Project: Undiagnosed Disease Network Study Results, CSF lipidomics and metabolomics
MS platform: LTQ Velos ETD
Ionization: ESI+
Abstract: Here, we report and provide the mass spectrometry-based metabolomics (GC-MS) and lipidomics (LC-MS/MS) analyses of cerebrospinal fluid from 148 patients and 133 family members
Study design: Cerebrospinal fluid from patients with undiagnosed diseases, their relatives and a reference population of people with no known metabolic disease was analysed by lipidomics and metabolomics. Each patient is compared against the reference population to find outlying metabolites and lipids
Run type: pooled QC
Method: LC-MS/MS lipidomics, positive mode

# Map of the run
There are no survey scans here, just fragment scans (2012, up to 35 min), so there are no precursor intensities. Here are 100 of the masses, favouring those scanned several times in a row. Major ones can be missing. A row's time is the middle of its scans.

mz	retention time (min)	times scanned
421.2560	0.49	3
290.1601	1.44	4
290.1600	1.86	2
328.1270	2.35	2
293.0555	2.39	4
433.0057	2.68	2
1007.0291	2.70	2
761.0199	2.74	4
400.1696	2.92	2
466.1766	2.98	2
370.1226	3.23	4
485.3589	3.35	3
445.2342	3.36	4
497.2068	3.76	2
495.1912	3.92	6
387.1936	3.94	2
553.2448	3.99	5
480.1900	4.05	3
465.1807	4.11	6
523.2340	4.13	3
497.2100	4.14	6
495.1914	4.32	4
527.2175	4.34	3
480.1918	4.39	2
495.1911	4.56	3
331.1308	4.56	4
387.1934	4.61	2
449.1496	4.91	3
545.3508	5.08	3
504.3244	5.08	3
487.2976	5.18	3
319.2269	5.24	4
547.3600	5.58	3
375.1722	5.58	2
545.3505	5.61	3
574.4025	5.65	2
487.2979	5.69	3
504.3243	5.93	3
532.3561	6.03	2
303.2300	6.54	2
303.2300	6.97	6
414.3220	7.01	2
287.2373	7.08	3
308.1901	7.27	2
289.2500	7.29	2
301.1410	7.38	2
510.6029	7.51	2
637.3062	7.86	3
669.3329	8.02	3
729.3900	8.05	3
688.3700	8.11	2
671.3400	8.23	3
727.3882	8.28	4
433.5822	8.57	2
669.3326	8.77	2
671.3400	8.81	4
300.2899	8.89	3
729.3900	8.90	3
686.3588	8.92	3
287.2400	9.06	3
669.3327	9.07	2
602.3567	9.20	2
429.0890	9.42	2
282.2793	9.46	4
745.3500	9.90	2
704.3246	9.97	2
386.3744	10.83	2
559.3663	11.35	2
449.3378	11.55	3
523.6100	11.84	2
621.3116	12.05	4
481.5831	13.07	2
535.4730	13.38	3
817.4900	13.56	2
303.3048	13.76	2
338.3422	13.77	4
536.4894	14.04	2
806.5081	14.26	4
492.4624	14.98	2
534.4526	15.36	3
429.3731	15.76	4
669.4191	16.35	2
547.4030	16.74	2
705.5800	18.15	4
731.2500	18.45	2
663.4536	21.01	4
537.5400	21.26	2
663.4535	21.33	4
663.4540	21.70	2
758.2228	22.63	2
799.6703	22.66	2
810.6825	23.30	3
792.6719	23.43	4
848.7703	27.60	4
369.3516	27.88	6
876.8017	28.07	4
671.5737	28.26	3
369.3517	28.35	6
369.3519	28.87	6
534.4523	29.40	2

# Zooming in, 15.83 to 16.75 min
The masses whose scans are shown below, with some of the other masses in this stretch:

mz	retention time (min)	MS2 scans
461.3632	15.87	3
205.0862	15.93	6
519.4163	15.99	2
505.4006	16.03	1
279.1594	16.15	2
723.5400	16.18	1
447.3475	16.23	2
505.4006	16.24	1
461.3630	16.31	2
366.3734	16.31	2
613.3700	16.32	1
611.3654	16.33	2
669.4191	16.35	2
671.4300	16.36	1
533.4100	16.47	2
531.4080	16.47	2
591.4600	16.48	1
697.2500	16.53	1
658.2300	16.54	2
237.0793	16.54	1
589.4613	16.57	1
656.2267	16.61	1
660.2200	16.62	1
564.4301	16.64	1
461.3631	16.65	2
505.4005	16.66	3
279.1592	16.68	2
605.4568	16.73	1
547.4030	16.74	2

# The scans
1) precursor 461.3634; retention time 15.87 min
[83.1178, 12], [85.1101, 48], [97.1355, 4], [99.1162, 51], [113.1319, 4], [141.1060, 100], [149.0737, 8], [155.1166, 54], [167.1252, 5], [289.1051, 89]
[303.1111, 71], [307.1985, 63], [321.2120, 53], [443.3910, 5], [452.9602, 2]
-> Ion formula probably C29H49O4+. A better scan would help confirm this. Some main peaks are unassigned, so the spectrum may be mixed.

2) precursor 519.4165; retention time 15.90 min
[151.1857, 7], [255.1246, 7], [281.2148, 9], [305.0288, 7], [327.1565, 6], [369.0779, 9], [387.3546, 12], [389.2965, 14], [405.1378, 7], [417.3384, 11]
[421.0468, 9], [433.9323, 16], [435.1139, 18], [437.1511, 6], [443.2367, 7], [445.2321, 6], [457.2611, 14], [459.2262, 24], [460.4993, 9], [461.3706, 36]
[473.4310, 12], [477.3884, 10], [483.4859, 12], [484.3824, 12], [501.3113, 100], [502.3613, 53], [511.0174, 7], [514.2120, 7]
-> Ion formula probably C31H55N2O4+. A better scan would help confirm this.

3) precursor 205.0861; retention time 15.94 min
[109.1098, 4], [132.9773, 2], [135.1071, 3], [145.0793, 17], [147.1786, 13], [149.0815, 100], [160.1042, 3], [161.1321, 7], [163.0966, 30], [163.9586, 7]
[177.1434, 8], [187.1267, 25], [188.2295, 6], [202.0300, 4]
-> The ion is C12H13O3+. A better scan would help confirm this. Some main peaks are unassigned, so the spectrum may be mixed.

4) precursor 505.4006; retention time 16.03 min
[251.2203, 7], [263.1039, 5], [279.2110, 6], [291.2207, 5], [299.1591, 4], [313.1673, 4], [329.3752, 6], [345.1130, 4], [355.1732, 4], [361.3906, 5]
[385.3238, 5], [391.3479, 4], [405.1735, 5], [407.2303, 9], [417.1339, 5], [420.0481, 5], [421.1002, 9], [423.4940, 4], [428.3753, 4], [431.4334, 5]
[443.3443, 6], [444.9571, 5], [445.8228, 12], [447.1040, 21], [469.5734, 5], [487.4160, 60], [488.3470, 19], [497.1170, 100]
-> Ion formula probably C30H53N2O4+. A better scan would help confirm this. Some main peaks are unassigned, so the spectrum may be mixed.

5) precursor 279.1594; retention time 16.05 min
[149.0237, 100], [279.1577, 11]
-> Likely formula C16H22O4 ([M+H]+, ion C16H23O4+). Likely class: Benzene and substituted derivatives.
Peaks:
  279.1577 C16H23O4+ (precursor)
  149.0237 C8H5O3+
Possible structures for C16H22O4 [M+H]+ (probability):
  Dibutyl phthalate, CCCCOC(=O)c1ccccc1C(=O)OCCCC 13%
  Diisobutyl phthalate, CC(C)COC(=O)c1ccccc1C(=O)OCC(C)C 9%
  Octyl hydrogen phthalate, CCCCCCCCOC(=O)c1ccccc1C(=O)O 8%
  not listed 70%

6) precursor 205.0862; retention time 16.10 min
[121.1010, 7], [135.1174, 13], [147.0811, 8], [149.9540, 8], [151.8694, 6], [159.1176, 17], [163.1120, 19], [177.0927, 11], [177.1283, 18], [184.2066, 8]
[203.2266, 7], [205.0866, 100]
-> Ion formula probably C12H13O3+. A better scan would help confirm this.

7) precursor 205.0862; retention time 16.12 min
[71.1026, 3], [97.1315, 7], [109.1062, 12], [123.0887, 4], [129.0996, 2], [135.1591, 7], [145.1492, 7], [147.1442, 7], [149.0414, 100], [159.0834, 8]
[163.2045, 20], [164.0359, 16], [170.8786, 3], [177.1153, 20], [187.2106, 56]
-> Ion formula probably C12H13O3+. A better scan would help confirm this. Some main peaks are unassigned, so the spectrum may be mixed.

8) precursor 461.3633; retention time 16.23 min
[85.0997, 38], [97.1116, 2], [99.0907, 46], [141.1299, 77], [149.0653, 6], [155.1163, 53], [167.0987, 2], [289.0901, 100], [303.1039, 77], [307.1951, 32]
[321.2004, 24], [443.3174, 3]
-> The ion is C29H49O4+. A better scan would help confirm this. Some main peaks are unassigned, so the spectrum may be mixed.

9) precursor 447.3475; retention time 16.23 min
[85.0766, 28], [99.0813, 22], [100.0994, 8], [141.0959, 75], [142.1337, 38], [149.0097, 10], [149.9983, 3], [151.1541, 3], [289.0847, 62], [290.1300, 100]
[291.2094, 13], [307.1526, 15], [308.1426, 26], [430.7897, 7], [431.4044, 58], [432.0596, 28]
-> Ion formula probably C28H47O4+. A better scan would help confirm this. Some main peaks are unassigned, so the spectrum may be mixed.

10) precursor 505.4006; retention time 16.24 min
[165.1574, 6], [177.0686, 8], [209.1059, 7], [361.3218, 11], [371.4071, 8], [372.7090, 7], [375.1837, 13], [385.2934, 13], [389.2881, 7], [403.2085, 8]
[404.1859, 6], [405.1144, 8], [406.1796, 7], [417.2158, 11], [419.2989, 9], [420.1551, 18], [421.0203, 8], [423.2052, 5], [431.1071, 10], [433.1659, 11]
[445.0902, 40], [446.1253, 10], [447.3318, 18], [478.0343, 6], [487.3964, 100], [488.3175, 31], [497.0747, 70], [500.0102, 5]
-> Ion formula probably C30H53N2O4+. A better scan would help confirm this.

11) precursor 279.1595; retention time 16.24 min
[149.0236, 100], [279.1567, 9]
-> [M+H]+ of C16H22O4; a weak lead is Dibutyl phthalate, CCCCOC(=O)c1ccccc1C(=O)OCCCC or something close to it. Likely class: Benzene and substituted derivatives.
Peaks:
  279.1567 C16H23O4+ (precursor)
  149.0236 C8H5O3+
Possible structures for C16H22O4 [M+H]+ (probability):
  Dibutyl phthalate, CCCCOC(=O)c1ccccc1C(=O)OCCCC 34%
  Octyl hydrogen phthalate, CCCCCCCCOC(=O)c1ccccc1C(=O)O 6%
  Diisobutyl phthalate, CC(C)COC(=O)c1ccccc1C(=O)OCC(C)C 5%
  not listed 55%

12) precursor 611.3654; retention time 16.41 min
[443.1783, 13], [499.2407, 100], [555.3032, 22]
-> Ion formula probably C40H52O3P+. Likely class: Benzene and substituted derivatives.
Peaks:
  555.3032 C36H44O3P+
  499.2407 C32H36O3P+
  443.1783 C28H28O3P+
Possible structures for C40H51O3P [M+H]+ (probability):
  CC(C)(C)c1ccc(OP(Oc2ccc(-c3ccccc3)cc2)Oc2ccc(C(C)(C)C)cc2C(C)(C)C)c(C(C)(C)C)c1 (in silico) 10%
  not listed 90%

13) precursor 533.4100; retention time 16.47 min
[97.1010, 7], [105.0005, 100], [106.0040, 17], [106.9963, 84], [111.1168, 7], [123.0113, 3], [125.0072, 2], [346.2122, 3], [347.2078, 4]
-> By mass alone: 111.1168 C8H15+, 97.1010 C7H13+. No confident formula. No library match.

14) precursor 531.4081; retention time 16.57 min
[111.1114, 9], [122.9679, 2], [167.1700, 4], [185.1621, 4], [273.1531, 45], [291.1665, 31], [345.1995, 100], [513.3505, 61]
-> Ion formula probably C30H59O5S+. A better scan would help confirm this. Some main peaks are unassigned, so the spectrum may be mixed.

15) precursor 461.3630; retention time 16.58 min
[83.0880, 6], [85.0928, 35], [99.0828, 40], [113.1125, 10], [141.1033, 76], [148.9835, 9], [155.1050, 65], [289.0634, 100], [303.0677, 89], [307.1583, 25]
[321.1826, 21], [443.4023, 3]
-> The ion is C29H49O4+. A better scan would help confirm this. Some main peaks are unassigned, so the spectrum may be mixed.

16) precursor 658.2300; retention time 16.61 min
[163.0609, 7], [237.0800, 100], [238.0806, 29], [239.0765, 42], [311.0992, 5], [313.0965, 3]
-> Formula candidates: C34H38ClN3NaO7+ 0.10. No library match.

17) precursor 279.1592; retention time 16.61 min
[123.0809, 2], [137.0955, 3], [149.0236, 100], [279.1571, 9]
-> [M+H]+ of C16H22O4; a weak lead is Dibutyl phthalate, CCCCOC(=O)c1ccccc1C(=O)OCCCC or something close to it. Likely class: Benzene and substituted derivatives.
Peaks:
  279.1571 C16H23O4+ (precursor)
  149.0236 C8H5O3+
Possible structures for C16H22O4 [M+H]+ (probability):
  Dibutyl phthalate, CCCCOC(=O)c1ccccc1C(=O)OCCCC 34%
  Octyl hydrogen phthalate, CCCCCCCCOC(=O)c1ccccc1C(=O)O 6%
  Diisobutyl phthalate, CC(C)COC(=O)c1ccccc1C(=O)OCC(C)C 4%
  not listed 56%

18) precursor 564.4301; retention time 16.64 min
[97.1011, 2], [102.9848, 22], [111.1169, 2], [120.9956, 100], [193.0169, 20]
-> The ion is C30H62NO6S+.
Peaks:
  193.0169 C6H9O5S+
  120.9956 C3H5O3S+
  102.9848 C3H3O2S+

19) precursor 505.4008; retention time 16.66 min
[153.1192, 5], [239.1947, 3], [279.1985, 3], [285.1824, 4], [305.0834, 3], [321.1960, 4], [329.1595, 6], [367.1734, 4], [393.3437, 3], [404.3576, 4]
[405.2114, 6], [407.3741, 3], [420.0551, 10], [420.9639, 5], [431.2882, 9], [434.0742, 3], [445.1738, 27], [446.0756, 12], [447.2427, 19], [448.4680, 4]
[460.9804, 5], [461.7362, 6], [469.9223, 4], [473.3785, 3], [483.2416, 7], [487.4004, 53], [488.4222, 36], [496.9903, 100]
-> Ion formula probably C30H53N2O4+. A better scan would help confirm this. Some main peaks are unassigned, so the spectrum may be mixed.

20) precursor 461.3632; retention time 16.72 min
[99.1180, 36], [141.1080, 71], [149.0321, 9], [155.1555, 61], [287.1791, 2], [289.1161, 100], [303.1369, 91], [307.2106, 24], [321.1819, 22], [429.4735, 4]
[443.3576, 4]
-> The ion is C29H49O4+. A better scan would help confirm this. Some main peaks are unassigned, so the spectrum may be mixed.

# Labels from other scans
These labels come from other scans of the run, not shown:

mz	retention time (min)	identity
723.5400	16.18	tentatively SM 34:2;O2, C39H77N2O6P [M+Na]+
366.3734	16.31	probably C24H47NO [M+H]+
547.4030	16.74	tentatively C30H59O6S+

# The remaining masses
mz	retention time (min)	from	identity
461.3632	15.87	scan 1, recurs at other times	tentatively C29H49O4+ (the spectrum may be mixed) (perhaps background, or a peak's tail)
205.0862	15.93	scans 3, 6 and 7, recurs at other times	probably C12H13O3+ (the spectrum may be mixed) (perhaps background, or a peak's tail)
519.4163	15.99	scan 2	tentatively C31H55N2O4+
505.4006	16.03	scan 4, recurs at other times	tentatively C30H53N2O4+ (the spectrum may be mixed) (perhaps background, or a peak's tail)
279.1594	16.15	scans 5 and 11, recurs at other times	tentatively Dibutyl phthalate or an isomer, C16H22O4 [M+H]+, usually a lab contaminant (perhaps background, or a peak's tail)
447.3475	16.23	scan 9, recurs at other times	tentatively C28H47O4+ (the spectrum may be mixed) (perhaps background, or a peak's tail)
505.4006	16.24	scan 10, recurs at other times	tentatively C30H53N2O4+ (perhaps background, or a peak's tail)
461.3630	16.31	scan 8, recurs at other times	probably C29H49O4+ (the spectrum may be mixed) (perhaps background, or a peak's tail)
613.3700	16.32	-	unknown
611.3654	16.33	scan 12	tentatively C40H52O3P+
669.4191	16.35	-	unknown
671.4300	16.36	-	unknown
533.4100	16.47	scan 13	unknown
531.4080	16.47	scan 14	tentatively C30H59O5S+ (the spectrum may be mixed)
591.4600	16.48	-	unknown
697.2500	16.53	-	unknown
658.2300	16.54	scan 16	unknown
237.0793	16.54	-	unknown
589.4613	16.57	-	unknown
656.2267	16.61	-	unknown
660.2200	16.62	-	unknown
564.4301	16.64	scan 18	C30H62NO6S+
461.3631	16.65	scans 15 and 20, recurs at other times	probably C29H49O4+ (the spectrum may be mixed) (perhaps background, or a peak's tail)
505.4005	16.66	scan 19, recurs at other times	tentatively C30H53N2O4+ (the spectrum may be mixed) (perhaps background, or a peak's tail)
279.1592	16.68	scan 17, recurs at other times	tentatively Dibutyl phthalate or an isomer, C16H22O4 [M+H]+, usually a lab contaminant (perhaps background, or a peak's tail)
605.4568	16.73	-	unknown